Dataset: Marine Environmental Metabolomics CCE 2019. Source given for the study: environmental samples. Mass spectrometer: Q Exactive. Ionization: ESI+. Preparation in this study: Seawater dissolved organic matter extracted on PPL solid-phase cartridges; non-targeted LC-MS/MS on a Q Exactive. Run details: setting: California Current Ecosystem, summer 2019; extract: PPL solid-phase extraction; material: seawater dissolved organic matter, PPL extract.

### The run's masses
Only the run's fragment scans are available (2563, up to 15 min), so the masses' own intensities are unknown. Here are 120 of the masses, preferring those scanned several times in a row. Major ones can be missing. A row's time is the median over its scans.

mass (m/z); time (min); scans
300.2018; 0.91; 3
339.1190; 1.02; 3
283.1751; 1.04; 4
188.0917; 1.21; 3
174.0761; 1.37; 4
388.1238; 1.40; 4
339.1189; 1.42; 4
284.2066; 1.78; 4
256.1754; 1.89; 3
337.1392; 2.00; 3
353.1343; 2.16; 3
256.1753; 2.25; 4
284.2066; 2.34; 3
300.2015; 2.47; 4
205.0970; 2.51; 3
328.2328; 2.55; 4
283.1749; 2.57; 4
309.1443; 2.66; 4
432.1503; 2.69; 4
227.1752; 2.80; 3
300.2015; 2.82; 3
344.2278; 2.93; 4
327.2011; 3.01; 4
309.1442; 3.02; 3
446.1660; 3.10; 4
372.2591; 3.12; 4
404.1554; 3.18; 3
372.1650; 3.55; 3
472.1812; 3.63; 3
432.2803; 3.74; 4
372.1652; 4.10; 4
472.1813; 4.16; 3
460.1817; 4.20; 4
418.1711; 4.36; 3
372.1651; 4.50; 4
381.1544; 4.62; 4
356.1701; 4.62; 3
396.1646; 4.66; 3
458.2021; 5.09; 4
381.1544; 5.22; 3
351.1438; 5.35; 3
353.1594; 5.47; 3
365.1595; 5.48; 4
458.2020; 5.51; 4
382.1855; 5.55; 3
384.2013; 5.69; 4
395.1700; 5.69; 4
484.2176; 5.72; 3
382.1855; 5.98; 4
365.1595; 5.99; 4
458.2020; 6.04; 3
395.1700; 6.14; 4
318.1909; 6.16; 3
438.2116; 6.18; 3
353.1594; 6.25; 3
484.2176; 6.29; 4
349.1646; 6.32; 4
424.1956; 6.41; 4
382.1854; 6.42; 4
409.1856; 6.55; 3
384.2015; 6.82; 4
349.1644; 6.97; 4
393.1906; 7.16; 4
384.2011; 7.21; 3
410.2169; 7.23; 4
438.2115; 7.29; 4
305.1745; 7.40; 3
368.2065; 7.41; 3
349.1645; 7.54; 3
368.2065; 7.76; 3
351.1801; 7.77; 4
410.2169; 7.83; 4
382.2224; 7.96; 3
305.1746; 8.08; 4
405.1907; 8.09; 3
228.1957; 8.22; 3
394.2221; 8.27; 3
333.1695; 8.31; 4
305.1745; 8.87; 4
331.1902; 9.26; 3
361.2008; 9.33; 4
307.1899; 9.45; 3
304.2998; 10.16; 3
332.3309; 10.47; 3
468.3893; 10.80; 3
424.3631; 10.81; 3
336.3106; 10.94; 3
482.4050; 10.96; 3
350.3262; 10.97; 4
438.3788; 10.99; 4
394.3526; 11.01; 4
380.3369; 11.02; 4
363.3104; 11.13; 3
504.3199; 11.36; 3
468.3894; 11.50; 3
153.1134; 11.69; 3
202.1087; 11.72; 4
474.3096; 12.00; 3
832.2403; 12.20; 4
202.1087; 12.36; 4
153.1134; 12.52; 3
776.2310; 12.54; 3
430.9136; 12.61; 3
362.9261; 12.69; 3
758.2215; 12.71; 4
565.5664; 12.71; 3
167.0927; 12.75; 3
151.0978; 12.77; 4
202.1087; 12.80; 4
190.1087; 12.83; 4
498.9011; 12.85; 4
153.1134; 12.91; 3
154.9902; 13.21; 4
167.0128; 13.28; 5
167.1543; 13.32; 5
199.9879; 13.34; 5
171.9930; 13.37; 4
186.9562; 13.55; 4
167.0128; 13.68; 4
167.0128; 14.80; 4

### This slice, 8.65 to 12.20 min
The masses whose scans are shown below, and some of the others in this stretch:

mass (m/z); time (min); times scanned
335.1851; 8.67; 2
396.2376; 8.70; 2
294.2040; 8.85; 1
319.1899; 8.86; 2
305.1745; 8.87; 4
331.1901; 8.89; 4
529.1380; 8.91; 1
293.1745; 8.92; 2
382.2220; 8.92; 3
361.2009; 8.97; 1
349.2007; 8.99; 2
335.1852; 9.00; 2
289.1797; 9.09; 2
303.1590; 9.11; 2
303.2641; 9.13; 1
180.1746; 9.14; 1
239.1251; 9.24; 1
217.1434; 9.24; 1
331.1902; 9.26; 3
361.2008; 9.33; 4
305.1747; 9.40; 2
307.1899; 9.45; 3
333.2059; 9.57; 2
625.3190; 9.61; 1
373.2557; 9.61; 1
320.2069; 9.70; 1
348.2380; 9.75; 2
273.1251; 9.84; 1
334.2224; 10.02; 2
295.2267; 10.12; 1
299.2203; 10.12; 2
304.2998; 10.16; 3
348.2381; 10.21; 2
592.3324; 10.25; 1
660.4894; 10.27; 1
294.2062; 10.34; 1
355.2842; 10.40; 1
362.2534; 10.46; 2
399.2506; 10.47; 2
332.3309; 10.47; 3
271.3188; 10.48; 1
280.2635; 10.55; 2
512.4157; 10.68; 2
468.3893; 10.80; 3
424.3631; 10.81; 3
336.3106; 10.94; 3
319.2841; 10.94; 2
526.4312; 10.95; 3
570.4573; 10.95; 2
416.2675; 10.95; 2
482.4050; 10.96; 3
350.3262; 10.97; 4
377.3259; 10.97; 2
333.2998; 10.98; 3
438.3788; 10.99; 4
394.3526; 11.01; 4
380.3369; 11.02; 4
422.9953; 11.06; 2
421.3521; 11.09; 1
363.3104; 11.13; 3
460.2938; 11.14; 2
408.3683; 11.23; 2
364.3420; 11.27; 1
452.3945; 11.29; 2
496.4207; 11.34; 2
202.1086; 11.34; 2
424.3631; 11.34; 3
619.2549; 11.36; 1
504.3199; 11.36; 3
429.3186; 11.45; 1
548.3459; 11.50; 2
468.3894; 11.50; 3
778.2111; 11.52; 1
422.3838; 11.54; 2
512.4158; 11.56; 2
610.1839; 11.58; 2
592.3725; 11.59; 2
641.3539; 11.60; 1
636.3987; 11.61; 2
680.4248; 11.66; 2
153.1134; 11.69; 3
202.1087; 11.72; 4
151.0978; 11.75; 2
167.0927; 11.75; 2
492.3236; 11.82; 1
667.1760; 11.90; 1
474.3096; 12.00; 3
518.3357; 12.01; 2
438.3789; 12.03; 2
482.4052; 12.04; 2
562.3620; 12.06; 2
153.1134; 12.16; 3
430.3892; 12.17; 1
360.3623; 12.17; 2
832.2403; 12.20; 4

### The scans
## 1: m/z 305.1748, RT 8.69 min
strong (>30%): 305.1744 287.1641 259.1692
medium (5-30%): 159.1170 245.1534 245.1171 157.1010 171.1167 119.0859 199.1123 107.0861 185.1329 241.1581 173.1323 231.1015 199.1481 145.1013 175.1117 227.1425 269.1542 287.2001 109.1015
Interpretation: The ion is C18H25O4+.
Annotated peaks: 107.0861 C8H11+; 109.1015 C8H13+; 119.0859 C9H11+; 145.1013 C11H13+; 157.1010 C12H13+; 159.1170 C12H15+; 171.1167 C13H15+; 173.1323 C13H17+; 175.1117 C12H15O+; 185.1329 C14H17+; 199.1123 C14H15O+; 199.1481 C15H19+; 231.1015 C14H15O3+ (loss of C4H10O); 245.1171 C15H17O3+ (loss of C3H8O); 245.1534 C16H21O2+ (loss of C2H4O2); 259.1692 C17H23O2+ (loss of CH2O2); 269.1542 C18H21O2+ (loss of 2 H2O); 287.1641 C18H23O3+ (loss of H2O); 305.1744 precursor

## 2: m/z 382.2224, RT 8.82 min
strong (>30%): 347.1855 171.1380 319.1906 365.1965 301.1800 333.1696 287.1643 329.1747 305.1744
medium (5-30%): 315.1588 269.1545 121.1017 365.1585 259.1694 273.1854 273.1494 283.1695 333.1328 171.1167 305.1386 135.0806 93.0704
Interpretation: Ion C20H32NO6+, likely [M+NH4]+ of C20H28O6; structure open.
Annotated peaks: 93.0704 C7H9+; 121.1017 C9H13+; 135.0806 C9H11O+; 171.1167 C13H15+; 171.1380 C10H19O2+; 259.1694 C17H23O2+; 269.1545 C18H21O2+; 273.1494 C17H21O3+; 273.1854 C18H25O2+; 283.1695 C19H23O2+; 287.1643 C18H23O3+; 301.1800 C19H25O3+; 305.1386 C17H21O5+; 319.1906 C19H27O4+ (loss of CH5NO2); 329.1747 C20H25O4+ (loss of 2 H2O + NH3); 333.1696 C19H25O5+; 347.1855 C20H27O5+ (loss of H2O + NH3); 365.1965 C20H29O6+ (loss of NH3)

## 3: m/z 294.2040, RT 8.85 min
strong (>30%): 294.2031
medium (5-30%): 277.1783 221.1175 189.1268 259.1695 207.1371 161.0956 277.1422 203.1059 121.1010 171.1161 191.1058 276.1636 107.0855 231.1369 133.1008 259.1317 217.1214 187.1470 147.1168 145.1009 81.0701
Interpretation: Best ion formula, uncertain: C15H29NNaO3+. This ion alone may not settle the call.
Annotated peaks: 81.0701 C6H9+; 107.0855 C8H11+; 121.1010 C9H13+; 133.1008 C10H13+; 145.1009 C11H13+; 147.1168 C11H15+; 161.0956 C11H13O+; 277.1783 C15H26NaO3+ (loss of NH3); 294.2031 precursor

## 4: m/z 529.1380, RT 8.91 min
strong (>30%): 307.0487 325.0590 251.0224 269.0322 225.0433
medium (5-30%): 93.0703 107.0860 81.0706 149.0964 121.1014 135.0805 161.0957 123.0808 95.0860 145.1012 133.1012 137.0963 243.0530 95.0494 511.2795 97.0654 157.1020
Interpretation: By mass alone: 157.1020 C12H13+, 149.0964 C10H13O+, 145.1012 C11H13+, 137.0963 C9H13O+, 135.0805 C9H11O+, 133.1012 C10H13+, 123.0808 C8H11O+, 121.1014 C9H13+, 107.0860 C8H11+, 97.0654 C6H9O+, 95.0860 C7H11+, 95.0494 C6H7O+, 93.0703 C7H9+.

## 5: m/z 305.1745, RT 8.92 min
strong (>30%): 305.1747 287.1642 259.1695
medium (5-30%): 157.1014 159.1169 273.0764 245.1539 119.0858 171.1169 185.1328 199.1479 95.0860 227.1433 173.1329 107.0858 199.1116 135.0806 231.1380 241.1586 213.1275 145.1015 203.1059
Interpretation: The ion is C18H25O4+.
Annotated peaks: 95.0860 C7H11+; 107.0858 C8H11+; 119.0858 C9H11+; 135.0806 C9H11O+; 145.1015 C11H13+; 157.1014 C12H13+; 159.1169 C12H15+; 171.1169 C13H15+; 173.1329 C13H17+; 185.1328 C14H17+; 199.1116 C14H15O+; 199.1479 C15H19+; 213.1275 C15H17O+ (loss of C3H8O3); 227.1433 C16H19O+ (loss of C2H6O3); 231.1380 C15H19O2+ (loss of C3H6O2); 241.1586 C17H21O+ (loss of CH2O2 + H2O); 245.1539 C16H21O2+ (loss of C2H4O2); 259.1695 C17H23O2+ (loss of CH2O2); 287.1642 C18H23O3+ (loss of H2O); 305.1747 precursor

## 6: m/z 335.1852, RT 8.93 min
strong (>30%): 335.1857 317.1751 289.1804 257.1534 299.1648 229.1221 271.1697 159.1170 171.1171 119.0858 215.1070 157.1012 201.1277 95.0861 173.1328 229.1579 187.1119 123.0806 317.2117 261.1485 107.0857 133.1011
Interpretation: The ion is C19H27O5+.
Annotated peaks: 95.0861 C7H11+; 107.0857 C8H11+; 119.0858 C9H11+; 123.0806 C8H11O+; 133.1011 C10H13+; 157.1012 C12H13+; 159.1170 C12H15+; 171.1171 C13H15+; 173.1328 C13H17+; 187.1119 C13H15O+; 201.1277 C14H17O+; 215.1070 C14H15O2+; 229.1221 C15H17O2+; 257.1534 C17H21O2+ (loss of C2H6O3); 261.1485 C16H21O3+ (loss of C3H6O2); 271.1697 C18H23O2+ (loss of CH2O2 + H2O); 289.1804 C18H25O3+ (loss of CH2O2); 299.1648 C19H23O3+ (loss of 2 H2O); 317.1751 C19H25O4+ (loss of H2O); 335.1857 precursor

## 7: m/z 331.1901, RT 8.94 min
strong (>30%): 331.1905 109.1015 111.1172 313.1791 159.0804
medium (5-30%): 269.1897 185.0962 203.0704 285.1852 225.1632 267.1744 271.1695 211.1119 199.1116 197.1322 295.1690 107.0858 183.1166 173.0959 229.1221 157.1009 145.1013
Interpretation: The ion is C20H27O4+.
Annotated peaks: 107.0858 C8H11+; 109.1015 C8H13+; 111.1172 C8H15+; 145.1013 C11H13+; 157.1009 C12H13+; 159.0804 C11H11O+; 173.0959 C12H13O+; 183.1166 C14H15+; 185.0962 C13H13O+; 197.1322 C15H17+; 199.1116 C14H15O+; 203.0704 C12H11O3+; 211.1119 C15H15O+; 229.1221 C15H17O2+; 267.1744 C19H23O+ (loss of CH2O2 + H2O); 269.1897 C19H25O+ (loss of CH2O3); 271.1695 C18H23O2+ (loss of C2H4O2); 285.1852 C19H25O2+ (loss of CH2O2); 295.1690 C20H23O2+ (loss of 2 H2O); 331.1905 precursor

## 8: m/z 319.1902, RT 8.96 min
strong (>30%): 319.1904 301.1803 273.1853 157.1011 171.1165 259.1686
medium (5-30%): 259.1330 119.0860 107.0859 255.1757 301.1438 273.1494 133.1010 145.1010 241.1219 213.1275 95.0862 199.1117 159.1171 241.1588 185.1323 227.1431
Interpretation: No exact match. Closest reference: parthenolide, C=C1C(=O)OC2C1CCC(C)=CCCC1(C)OC21 ([M+H]+ 249.1485), shifted by +70.0419 (+C4H6O). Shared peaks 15, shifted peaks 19. That gives C19H26O4 ([M+H]+). The formula is firmer than the structure.
Annotated peaks: 95.0862 C7H11+; 107.0859 C8H11+; 119.0860 C9H11+; 133.1010 C10H13+; 145.1010 C11H13+; 157.1011 C12H13+; 159.1171 C12H15+; 171.1165 C13H15+; 185.1323 C14H17+; 199.1117 C14H15O+; 213.1275 C15H17O+; 227.1431 C16H19O+ (loss of C3H8O3); 241.1219 C16H17O2+; 241.1588 C17H21O+ (loss of C2H6O3); 255.1757 C18H23O+ (loss of CH2O2 + H2O); 259.1330 C16H19O3+ (loss of C3H8O); 273.1494 C17H21O3+ (loss of C2H6O); 273.1853 C18H25O2+ (loss of CH2O2); 301.1803 C19H25O3+ (loss of H2O); 319.1904 precursor

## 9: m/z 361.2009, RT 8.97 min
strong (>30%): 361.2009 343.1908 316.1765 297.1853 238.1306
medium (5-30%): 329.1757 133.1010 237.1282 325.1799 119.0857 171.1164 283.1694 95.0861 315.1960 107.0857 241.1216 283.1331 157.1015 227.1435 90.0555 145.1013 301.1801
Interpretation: The ion is C21H29O5+.
Annotated peaks: 95.0861 C7H11+; 107.0857 C8H11+; 119.0857 C9H11+; 133.1010 C10H13+; 145.1013 C11H13+; 157.1015 C12H13+; 171.1164 C13H15+; 227.1435 C16H19O+; 283.1331 C18H19O3+; 283.1694 C19H23O2+ (loss of C2H6O3); 297.1853 C20H25O2+ (loss of CH2O2 + H2O); 301.1801 C19H25O3+ (loss of C2H4O2); 315.1960 C20H27O3+ (loss of CH2O2); 325.1799 C21H25O3+ (loss of 2 H2O); 329.1757 C20H25O4+ (loss of CH4O); 343.1908 C21H27O4+ (loss of H2O); 361.2009 precursor

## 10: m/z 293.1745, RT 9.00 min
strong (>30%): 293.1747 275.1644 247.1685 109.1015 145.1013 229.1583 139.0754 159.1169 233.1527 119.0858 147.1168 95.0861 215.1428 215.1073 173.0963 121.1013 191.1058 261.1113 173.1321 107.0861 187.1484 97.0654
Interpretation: The ion is C17H25O4+.
Annotated peaks: 95.0861 C7H11+; 97.0654 C6H9O+; 107.0861 C8H11+; 109.1015 C8H13+; 119.0858 C9H11+; 121.1013 C9H13+; 139.0754 C8H11O2+; 145.1013 C11H13+; 147.1168 C11H15+; 159.1169 C12H15+; 173.0963 C12H13O+; 173.1321 C13H17+; 187.1484 C14H19+; 215.1073 C14H15O2+; 215.1428 C15H19O+ (loss of C2H6O3); 229.1583 C16H21O+ (loss of CH2O2 + H2O); 275.1644 C17H23O3+ (loss of H2O); 293.1747 precursor

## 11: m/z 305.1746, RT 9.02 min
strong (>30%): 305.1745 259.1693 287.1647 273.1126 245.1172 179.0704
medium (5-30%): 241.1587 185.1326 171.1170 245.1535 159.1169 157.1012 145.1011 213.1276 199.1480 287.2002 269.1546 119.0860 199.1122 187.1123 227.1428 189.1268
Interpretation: The ion is C18H25O4+.
Annotated peaks: 119.0860 C9H11+; 145.1011 C11H13+; 157.1012 C12H13+; 159.1169 C12H15+; 171.1170 C13H15+; 179.0704 C10H11O3+; 185.1326 C14H17+; 187.1123 C13H15O+; 199.1122 C14H15O+; 199.1480 C15H19+; 213.1276 C15H17O+ (loss of C3H8O3); 227.1428 C16H19O+ (loss of C2H6O3); 241.1587 C17H21O+ (loss of CH2O2 + H2O); 245.1172 C15H17O3+ (loss of C3H8O); 245.1535 C16H21O2+ (loss of C2H4O2); 259.1693 C17H23O2+ (loss of CH2O2); 269.1546 C18H21O2+ (loss of 2 H2O); 287.1647 C18H23O3+ (loss of H2O); 305.1745 precursor

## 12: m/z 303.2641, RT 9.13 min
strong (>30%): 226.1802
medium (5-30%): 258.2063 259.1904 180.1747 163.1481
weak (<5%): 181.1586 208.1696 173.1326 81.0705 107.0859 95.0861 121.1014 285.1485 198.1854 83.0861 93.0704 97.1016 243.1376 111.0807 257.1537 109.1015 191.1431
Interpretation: Best ion formula, uncertain: C16H35N2O3+.
Annotated peaks: 163.1481 C12H19+; 208.1696 C13H22NO+; 226.1802 C13H24NO2+; 258.2063 C14H28NO3+ (loss of C2H7N)

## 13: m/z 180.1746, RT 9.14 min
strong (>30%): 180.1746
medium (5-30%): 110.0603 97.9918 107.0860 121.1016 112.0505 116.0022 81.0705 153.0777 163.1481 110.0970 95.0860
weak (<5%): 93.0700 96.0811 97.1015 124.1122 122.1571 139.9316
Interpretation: The ion is C12H22N+. Possibly formed in the source.
Annotated peaks: 81.0705 C6H9+ (loss of C6H13N); 93.0700 C7H9+ (loss of C5H13N); 95.0860 C7H11+ (loss of C5H11N); 96.0811 C6H10N+ (loss of C6H12); 97.1015 C7H13+ (loss of C5H9N); 107.0860 C8H11+ (loss of C4H11N); 110.0970 C7H12N+ (loss of C5H10); 121.1016 C9H13+ (loss of C3H9N); 124.1122 C8H14N+ (loss of C4H8); 163.1481 C12H19+ (loss of NH3); 180.1746 precursor

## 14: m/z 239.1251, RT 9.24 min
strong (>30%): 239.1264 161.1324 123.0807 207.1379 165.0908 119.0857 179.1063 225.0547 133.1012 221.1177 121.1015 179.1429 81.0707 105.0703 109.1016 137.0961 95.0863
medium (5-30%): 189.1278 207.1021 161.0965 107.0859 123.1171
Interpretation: Best ion formula, uncertain: C11H20NaO4+.
Annotated peaks: 81.0707 C6H9+; 95.0863 C7H11+; 105.0703 C8H9+; 107.0859 C8H11+; 109.1016 C8H13+; 119.0857 C9H11+; 121.1015 C9H13+; 123.0807 C8H11O+; 123.1171 C9H15+; 133.1012 C10H13+; 137.0961 C9H13O+; 161.0965 C11H13O+; 165.0908 C10H13O2+; 179.1063 C11H15O2+; 239.1264 precursor

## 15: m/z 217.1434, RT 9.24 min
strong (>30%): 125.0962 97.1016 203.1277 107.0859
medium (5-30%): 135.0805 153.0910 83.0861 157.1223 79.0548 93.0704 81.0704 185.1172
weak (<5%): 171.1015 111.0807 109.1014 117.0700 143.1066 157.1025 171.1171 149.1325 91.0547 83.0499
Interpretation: [M+H]+ of C11H20O4, probably Dimethyl azelate, COC(=O)CCCCCCCC(=O)OC. Likely class: Fatty Acyls.
Candidates for C11H20O4 [M+H]+, with the chance of each: Dimethyl azelate, COC(=O)CCCCCCCC(=O)OC, p=0.71; 10-Methoxy-10-oxodecanoic acid, COC(=O)CCCCCCCCC(=O)O, p=0.04; not listed, p=0.25
Annotated peaks: 79.0548 C6H7+; 81.0704 C6H9+; 83.0861 C6H11+; 93.0704 C7H9+; 97.1016 C7H13+; 107.0859 C8H11+; 125.0962 C8H13O+ (loss of C3H8O3); 135.0805 C9H11O+; 153.0910 C9H13O2+; 157.1223 C9H17O2+ from *CCCCCCCC(=O)OC; 171.1015 C9H15O3+ (loss of C2H6O); 185.1172 C10H17O3+ (loss of CH4O); 203.1277 C10H19O4+ (loss of CH2)

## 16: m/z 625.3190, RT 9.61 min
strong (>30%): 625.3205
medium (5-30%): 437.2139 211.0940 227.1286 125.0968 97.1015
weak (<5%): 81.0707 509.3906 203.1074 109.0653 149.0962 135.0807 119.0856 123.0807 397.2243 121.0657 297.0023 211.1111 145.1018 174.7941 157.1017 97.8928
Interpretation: By mass alone: 157.1017 C12H13+, 149.0962 C10H13O+, 145.1018 C11H13+, 135.0807 C9H11O+, 125.0968 C8H13O+, 123.0807 C8H11O+, 119.0856 C9H11+, 109.0653 C7H9O+, 97.1015 C7H13+.

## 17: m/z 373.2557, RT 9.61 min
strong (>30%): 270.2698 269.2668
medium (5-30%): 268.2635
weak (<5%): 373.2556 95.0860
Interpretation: The ion is C18H38NaO6+. This ion alone may not settle the call. Much of the strong signal is not assigned to this ion.

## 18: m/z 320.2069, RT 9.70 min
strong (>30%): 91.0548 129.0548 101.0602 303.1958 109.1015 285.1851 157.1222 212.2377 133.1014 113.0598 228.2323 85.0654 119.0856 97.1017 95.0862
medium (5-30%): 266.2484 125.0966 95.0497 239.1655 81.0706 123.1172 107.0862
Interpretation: The ion is C15H30NO6+. A better scan would help confirm this.
Annotated peaks: 81.0706 C6H9+; 85.0654 C5H9O+; 91.0548 C7H7+; 95.0497 C6H7O+; 95.0862 C7H11+; 97.1017 C7H13+; 101.0602 C5H9O2+; 107.0862 C8H11+; 109.1015 C8H13+; 113.0598 C6H9O2+; 119.0856 C9H11+; 123.1172 C9H15+; 125.0966 C8H13O+; 129.0548 C6H9O3+; 133.1014 C10H13+; 157.1222 C9H17O2+; 239.1655 C14H23O3+

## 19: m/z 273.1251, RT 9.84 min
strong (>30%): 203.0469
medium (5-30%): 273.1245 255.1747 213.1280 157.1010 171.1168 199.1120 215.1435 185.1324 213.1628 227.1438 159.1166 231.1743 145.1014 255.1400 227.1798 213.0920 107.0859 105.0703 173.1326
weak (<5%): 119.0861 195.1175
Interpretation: By mass alone: 173.1326 C13H17+, 171.1168 C13H15+, 145.1014 C11H13+, 107.0859 C8H11+, 105.0703 C8H9+. Tentative formulas, best first: C13H22O4P+ 0.14.

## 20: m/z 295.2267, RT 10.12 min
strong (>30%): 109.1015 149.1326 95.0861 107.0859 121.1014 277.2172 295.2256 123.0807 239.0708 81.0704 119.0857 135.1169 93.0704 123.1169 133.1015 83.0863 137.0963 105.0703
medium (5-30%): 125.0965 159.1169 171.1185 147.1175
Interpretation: Tentative: FA 18:3;O (C18H30O3, [M+H]+). The places of the oxygens and of any double bond are not determined. Compound class: fatty acid.
Annotated peaks: 81.0704 C6H9+; 83.0863 C6H11+; 93.0704 C7H9+; 95.0861 C7H11+; 105.0703 C8H9+; 107.0859 C8H11+; 109.1015 C8H13+; 119.0857 C9H11+; 121.1014 C9H13+; 123.0807 C8H11O+; 123.1169 C9H15+; 125.0965 C8H13O+; 133.1015 C10H13+; 135.1169 C10H15+; 137.0963 C9H13O+; 147.1175 C11H15+; 149.1326 C11H17+; 277.2172 C18H29O2+ (loss of H2O); 295.2256 precursor

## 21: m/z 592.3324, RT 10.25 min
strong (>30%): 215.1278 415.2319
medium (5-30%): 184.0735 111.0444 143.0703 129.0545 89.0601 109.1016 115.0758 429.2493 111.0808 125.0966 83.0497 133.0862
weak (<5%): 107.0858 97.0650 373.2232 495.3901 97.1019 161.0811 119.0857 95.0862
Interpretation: Best ion formula, uncertain: C28H50NO12+. The call may need more than this one scan.
Annotated peaks: 83.0497 C5H7O+; 89.0601 C4H9O2+; 95.0862 C7H11+; 97.0650 C6H9O+; 97.1019 C7H13+; 107.0858 C8H11+; 109.1016 C8H13+; 111.0444 C6H7O2+; 111.0808 C7H11O+; 115.0758 C6H11O2+; 119.0857 C9H11+; 125.0966 C8H13O+; 129.0545 C6H9O3+; 133.0862 C6H13O3+; 143.0703 C7H11O3+; 161.0811 C7H13O4+; 215.1278 C11H19O4+; 373.2232 C19H33O7+; 429.2493 C22H37O8+

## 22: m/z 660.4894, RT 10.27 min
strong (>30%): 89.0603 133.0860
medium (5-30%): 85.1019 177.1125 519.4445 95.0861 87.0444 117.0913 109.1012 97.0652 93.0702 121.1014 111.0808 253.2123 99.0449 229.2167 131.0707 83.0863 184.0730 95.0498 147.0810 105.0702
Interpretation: Tentatively CCCCCCCCCCOCCOCCOCCOCCOCCOCCOCCOCCOCCOCCOCCO or a related isomer (C32H66O12, [M+NH4]+). Likely class: Organooxygen compounds.
Candidates for C32H66O12 [M+NH4]+, with the chance of each: CCCCCCCCCCOCCOCCOCCOCCOCCOCCOCCOCCOCCOCCOCCO, p=0.37; not listed, p=0.63
Annotated peaks: 83.0863 C6H11+; 85.1019 C6H13+; 87.0444 C4H7O2+; 89.0603 C4H9O2+; 93.0702 C7H9+; 95.0498 C6H7O+; 95.0861 C7H11+; 97.0652 C6H9O+; 99.0449 C5H7O2+; 105.0702 C8H9+; 109.1012 C8H13+; 111.0808 C7H11O+; 117.0913 C6H13O2+; 121.1014 C9H13+; 131.0707 C6H11O3+; 133.0860 C6H13O3+; 147.0810 C10H11O+; 177.1125 C8H17O4+; 229.2167 C14H29O2+

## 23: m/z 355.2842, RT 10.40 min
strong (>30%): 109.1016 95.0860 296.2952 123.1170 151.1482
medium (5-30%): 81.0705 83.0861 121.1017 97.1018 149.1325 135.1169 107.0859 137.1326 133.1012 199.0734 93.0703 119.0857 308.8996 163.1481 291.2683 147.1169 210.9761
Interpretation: Ion C21H39O4+, likely [M+H]+ of C21H38O4; structure open.
Annotated peaks: 81.0705 C6H9+; 83.0861 C6H11+; 93.0703 C7H9+; 95.0860 C7H11+; 97.1018 C7H13+; 107.0859 C8H11+; 109.1016 C8H13+; 119.0857 C9H11+; 121.1017 C9H13+; 123.1170 C9H15+; 133.1012 C10H13+; 135.1169 C10H15+; 137.1326 C10H17+; 147.1169 C11H15+; 149.1325 C11H17+; 151.1482 C11H19+; 163.1481 C12H19+; 291.2683 C20H35O+ (loss of CH2O2 + H2O)

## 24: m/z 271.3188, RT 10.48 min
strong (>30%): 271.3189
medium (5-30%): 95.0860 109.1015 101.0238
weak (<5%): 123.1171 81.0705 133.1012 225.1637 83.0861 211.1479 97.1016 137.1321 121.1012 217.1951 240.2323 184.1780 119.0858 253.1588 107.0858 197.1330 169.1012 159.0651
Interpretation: Unassigned.

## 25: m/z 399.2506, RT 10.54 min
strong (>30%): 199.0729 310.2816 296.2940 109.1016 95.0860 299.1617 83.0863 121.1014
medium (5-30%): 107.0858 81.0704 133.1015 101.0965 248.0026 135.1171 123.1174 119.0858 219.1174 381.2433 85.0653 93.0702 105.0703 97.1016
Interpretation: [M+H]+ of C18H39O7P, probably Tri(butoxyethyl)phosphate, CCCCOCCOP(=O)(OCCOCCCC)OCCOCCCC. Likely class: Organic phosphoric acids and derivatives. A better scan would help confirm this.
Candidates for C18H39O7P [M+H]+, with the chance of each: Tri(butoxyethyl)phosphate, CCCCOCCOP(=O)(OCCOCCCC)OCCOCCCC, p=0.72; tris(6-hydroxyhexyl) phosphate, O=P(OCCCCCCO)(OCCCCCCO)OCCCCCCO, p=0.08; tris[2-(2-methylpropoxy)ethyl] phosphate, CC(C)COCCOP(=O)(OCCOCC(C)C)OCCOCC(C)C, p=0.03; not listed, p=0.17
Annotated peaks: 81.0704 C6H9+; 83.0863 C6H11+; 85.0653 C5H9O+; 93.0702 C7H9+; 95.0860 C7H11+; 97.1016 C7H13+; 101.0965 C6H13O+ from *CCOCCCC; 105.0703 C8H9+; 107.0858 C8H11+; 109.1016 C8H13+; 119.0858 C9H11+; 121.1014 C9H13+; 123.1174 C9H15+; 133.1015 C10H13+; 135.1171 C10H15+; 199.0729 C6H16O5P+; 299.1617 C12H28O6P+ from *OP(=O)(OCCOCCCC)OCCOCCCC

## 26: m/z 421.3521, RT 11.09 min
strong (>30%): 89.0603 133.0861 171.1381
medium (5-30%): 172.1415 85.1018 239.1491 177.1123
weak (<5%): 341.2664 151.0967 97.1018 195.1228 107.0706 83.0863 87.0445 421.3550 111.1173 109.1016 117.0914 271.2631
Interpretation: Best ion formula, uncertain: C23H49O6+.
Annotated peaks: 85.1018 C6H13+; 171.1381 C10H19O2+; 239.1491 C10H23O6+; 421.3550 precursor

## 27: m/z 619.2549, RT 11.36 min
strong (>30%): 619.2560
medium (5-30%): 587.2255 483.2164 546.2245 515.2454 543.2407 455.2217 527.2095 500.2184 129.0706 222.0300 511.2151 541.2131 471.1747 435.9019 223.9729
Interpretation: Ion C36H35N4O6+, likely [M+H]+ of C36H34N4O6; structure open. A better scan would help confirm this.
Annotated peaks: 129.0706 C10H9+; 471.1747 C34H21N3+•; 500.2184 C29H30N3O5+; 511.2151 C33H27N4O2+; 527.2095 C33H27N4O3+ (loss of C3H8O3); 541.2131 C35H29N2O4+ (loss of CH6N2O2); 543.2407 C34H31N4O3+ (loss of C2H4O3); 619.2560 precursor

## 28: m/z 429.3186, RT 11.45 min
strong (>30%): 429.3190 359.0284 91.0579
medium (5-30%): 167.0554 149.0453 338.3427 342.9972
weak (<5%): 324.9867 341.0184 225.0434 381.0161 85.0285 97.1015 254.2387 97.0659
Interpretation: The ion is C22H46NaO6+. This ion alone may not settle the call.

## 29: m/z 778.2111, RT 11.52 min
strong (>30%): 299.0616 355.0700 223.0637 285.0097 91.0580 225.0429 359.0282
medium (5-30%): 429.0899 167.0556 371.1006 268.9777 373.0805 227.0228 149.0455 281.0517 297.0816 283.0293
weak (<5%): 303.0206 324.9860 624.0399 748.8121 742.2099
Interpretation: Reads as siloxane background ion.

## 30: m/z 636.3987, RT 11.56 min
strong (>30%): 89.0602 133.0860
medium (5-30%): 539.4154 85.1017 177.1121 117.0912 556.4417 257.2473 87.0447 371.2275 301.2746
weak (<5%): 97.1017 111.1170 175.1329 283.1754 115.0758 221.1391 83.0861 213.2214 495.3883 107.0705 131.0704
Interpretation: Likely CCCCCCCCCCCCOCCOCCOCCOCCOCCOCCOCCOCCOS(=O)(=O)O or a close isomer (C28H58O12S, [M+NH4]+). Likely class: Organic sulfuric acids and derivatives.
Annotated peaks: 85.1017 C6H13+; 87.0447 C4H7O2+; 89.0602 C4H9O2+; 117.0912 C6H13O2+; 133.0860 C6H13O3+; 177.1121 C8H17O4+; 257.2473 C16H33O2+; 301.2746 C18H37O3+; 371.2275 C16H35O9+; 539.4154 C28H59O9+ (loss of H3NO3S)

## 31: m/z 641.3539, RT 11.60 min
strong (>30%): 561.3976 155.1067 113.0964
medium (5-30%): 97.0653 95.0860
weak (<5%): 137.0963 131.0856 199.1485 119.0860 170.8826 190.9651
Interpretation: Elutes with scan 30, and the two masses fit one molecule, C28H58O12S, as [M+NH4]+ there and [M+Na]+ here. Tentatively CCCCCCCCCCCCOCCOCCOCCOCCOCCOCCOCCOCCOS(=O)(=O)O or a related isomer (C28H58O12S, [M+Na]+). Likely class: Organic sulfuric acids and derivatives. This ion alone may not settle the call.
Annotated peaks: 95.0860 C7H11+; 97.0653 C6H9O+; 113.0964 C7H13O+; 155.1067 C9H15O2+; 561.3976 C28H58NaO9+ (loss of SO3)

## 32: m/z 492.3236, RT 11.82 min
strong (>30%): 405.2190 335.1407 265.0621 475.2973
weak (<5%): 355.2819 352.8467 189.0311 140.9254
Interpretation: Best ion formula, uncertain: C28H47NO4P+. This ion alone may not settle the call.
Annotated peaks: 265.0621 C13H14O4P+; 335.1407 C18H24O4P+; 405.2190 C23H34O4P+ (loss of C5H13N); 475.2973 C28H44O4P+ (loss of NH3)

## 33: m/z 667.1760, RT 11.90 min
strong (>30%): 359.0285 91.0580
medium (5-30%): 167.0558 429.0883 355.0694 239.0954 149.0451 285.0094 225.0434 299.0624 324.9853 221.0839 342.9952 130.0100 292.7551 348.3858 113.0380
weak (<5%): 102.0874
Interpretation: Reads as siloxane background ion.

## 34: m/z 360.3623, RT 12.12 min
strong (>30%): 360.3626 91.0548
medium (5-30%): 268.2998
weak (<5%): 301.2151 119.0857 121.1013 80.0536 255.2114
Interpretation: Tentatively Cetalkonium, CCCCCCCCCCCCCCCC[N+](C)(C)Cc1ccccc1 or a related isomer (C25H46N, [M]+). Likely class: Benzene and substituted derivatives.
Annotated peaks: 91.0548 C7H7+; 268.2998 C18H38N+ (loss of C7H8); 360.3626 precursor

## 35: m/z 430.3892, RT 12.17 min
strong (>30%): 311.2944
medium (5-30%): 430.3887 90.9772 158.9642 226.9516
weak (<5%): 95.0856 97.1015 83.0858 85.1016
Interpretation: Tentatively bis(2-hydroxyethyl)-methyl-(2-octadecanoyloxyethyl)azanium, CCCCCCCCCCCCCCCCCC(=O)OCC[N+](C)(CCO)CCO or a related isomer (C25H52NO4, [M]+).
Annotated peaks: 311.2944 C20H39O2+; 430.3887 precursor

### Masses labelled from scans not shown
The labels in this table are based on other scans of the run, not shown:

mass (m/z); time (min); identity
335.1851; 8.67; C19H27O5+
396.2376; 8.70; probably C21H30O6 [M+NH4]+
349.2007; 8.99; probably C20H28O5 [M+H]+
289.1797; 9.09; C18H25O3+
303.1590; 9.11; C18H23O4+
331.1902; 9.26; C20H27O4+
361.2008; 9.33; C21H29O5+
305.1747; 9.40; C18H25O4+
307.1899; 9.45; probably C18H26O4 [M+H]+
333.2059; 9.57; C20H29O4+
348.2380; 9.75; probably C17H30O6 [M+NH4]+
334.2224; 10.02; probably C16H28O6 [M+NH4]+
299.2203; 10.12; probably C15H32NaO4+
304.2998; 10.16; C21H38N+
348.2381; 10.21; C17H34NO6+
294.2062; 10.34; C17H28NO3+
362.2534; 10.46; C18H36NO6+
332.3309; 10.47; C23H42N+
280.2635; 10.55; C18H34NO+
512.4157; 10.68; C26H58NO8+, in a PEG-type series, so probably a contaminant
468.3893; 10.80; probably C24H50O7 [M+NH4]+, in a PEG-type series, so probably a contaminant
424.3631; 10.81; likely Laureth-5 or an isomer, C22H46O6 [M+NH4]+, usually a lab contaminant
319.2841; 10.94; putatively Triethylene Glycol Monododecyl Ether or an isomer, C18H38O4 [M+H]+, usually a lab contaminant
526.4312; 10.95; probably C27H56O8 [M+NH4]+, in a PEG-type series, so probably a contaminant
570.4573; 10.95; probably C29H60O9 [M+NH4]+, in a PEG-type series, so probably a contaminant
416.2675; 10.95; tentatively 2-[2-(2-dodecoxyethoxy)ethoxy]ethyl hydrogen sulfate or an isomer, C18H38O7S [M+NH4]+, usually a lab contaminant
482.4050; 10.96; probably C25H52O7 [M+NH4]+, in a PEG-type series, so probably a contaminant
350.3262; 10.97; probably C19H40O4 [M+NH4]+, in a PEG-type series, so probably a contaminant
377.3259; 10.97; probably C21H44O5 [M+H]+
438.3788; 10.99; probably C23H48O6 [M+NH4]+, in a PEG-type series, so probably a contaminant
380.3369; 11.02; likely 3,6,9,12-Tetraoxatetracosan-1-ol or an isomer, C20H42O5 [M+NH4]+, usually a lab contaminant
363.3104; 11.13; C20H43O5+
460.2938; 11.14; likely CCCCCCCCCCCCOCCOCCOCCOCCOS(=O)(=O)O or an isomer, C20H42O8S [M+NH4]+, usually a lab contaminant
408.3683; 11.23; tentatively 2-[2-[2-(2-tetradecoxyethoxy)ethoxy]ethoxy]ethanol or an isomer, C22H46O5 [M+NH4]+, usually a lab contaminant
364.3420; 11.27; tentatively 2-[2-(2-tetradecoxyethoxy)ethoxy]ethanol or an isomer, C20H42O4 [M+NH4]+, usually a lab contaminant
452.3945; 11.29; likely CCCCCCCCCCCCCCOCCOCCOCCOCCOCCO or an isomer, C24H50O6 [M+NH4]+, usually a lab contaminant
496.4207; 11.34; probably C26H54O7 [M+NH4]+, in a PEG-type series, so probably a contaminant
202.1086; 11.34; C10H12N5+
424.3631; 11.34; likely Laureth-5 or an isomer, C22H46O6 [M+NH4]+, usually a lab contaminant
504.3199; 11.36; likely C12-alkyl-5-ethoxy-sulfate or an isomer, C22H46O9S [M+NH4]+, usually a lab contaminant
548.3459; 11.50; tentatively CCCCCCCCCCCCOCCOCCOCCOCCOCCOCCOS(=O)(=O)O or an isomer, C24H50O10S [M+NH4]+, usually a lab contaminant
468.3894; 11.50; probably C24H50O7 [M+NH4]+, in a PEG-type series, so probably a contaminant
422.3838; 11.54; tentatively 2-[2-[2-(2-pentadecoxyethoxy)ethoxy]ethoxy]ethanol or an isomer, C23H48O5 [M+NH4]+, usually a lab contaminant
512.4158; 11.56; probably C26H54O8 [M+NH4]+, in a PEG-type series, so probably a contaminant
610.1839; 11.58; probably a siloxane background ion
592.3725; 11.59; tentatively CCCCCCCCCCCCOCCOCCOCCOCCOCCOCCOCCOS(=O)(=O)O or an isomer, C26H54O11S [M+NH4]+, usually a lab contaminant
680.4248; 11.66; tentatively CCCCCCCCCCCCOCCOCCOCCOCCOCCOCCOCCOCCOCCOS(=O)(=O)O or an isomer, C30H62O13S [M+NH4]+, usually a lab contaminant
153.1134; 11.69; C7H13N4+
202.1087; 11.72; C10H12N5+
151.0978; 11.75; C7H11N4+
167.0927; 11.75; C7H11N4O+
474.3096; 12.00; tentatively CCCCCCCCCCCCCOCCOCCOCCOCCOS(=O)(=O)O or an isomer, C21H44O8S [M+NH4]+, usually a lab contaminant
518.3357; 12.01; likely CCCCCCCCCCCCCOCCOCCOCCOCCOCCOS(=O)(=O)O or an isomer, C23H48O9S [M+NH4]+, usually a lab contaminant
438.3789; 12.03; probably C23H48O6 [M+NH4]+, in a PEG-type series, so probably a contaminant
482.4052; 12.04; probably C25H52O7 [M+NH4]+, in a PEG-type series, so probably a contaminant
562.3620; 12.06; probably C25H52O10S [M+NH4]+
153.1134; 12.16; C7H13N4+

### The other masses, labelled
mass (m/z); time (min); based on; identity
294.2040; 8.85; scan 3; tentatively C15H29NNaO3+
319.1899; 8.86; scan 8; probably C19H26O4 [M+H]+
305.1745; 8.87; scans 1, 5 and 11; C18H25O4+
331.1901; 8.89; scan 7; C20H27O4+
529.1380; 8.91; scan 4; not assigned
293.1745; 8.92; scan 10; C17H25O4+
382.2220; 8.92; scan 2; probably C20H28O6 [M+NH4]+
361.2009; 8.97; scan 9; C21H29O5+
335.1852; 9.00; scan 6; C19H27O5+
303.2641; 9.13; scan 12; tentatively C16H35N2O3+
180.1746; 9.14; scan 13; C12H22N+
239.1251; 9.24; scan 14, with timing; probably [M+Na]+ of the molecule that gives 217.1434 (likely Dimethyl azelate)
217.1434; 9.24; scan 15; likely Dimethyl azelate, C11H20O4 [M+H]+
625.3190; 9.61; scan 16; not assigned
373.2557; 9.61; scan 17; probably C18H38NaO6+ (the spectrum may be mixed)
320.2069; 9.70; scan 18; probably C15H30NO6+
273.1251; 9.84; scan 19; not assigned
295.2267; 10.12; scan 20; tentatively FA 18:3;O or an isomer, C18H30O3 [M+H]+
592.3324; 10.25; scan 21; tentatively C28H50NO12+
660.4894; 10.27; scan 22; tentatively CCCCCCCCCCOCCOCCOCCOCCOCCOCCOCCOCCOCCOCCOCCO or an isomer, C32H66O12 [M+NH4]+, usually a lab contaminant
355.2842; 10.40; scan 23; probably C21H38O4 [M+H]+
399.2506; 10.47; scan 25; likely Tri(butoxyethyl)phosphate, C18H39O7P [M+H]+, usually a lab contaminant
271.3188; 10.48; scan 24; not assigned
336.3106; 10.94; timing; probably [M+NH4]+ of the molecule that gives 319.2841 (putatively Triethylene Glycol Monododecyl Ether or an isomer), usually a lab contaminant
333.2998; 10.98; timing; probably [M+H]+ of the molecule that gives 350.3262 (C19H40O4), in a PEG-type series, so probably a contaminant
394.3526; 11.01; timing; probably [M+NH4]+ of the molecule that gives 377.3259 (C21H44O5)
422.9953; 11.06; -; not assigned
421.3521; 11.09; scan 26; tentatively C23H49O6+
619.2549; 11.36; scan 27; probably C36H34N4O6 [M+H]+
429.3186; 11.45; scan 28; probably C22H46NaO6+
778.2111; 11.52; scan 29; probably a siloxane background ion
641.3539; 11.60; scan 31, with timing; probably [M+Na]+ of the molecule that gives 636.3987 (C28H58O12S), usually a lab contaminant
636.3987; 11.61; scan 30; likely CCCCCCCCCCCCOCCOCCOCCOCCOCCOCCOCCOCCOS(=O)(=O)O or an isomer, C28H58O12S [M+NH4]+, usually a lab contaminant
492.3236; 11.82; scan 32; tentatively C28H47NO4P+
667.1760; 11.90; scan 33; probably a siloxane background ion
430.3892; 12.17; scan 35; tentatively bis(2-hydroxyethyl)-methyl-(2-octadecanoyloxyethyl)azanium or an isomer, C25H52NO4 [M]+, usually a lab contaminant
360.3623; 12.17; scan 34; tentatively Cetalkonium or an isomer, C25H46N [M]+, usually a lab contaminant
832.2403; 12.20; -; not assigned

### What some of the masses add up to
- At 9.24 min, 2 masses probably come from one molecule, likely Dimethyl azelate (C11H20O4): 217.1434 [M+H]+ and 239.1251 [M+Na]+.
- At 10.94 min, 2 masses probably come from one molecule, putatively Triethylene Glycol Monododecyl Ether or an isomer (C18H38O4), usually a lab contaminant: 319.2841 [M+H]+ and 336.3106 [M+NH4]+.
- At 10.97 min, 2 masses probably come from one molecule, C19H40O4, in a PEG-type series, so probably a contaminant: 350.3262 [M+NH4]+ and 333.2998 [M+H]+.
- At 10.97 min, 2 masses probably come from one molecule, C21H44O5: 377.3259 [M+H]+ and 394.3526 [M+NH4]+.
- At 11.61 min, 2 masses probably come from one molecule, likely CCCCCCCCCCCCOCCOCCOCCOCCOCCOCCOCCOCCOS(=O)(=O)O or an isomer (C28H58O12S), usually a lab contaminant: 636.3987 [M+NH4]+ and 641.3539 [M+Na]+.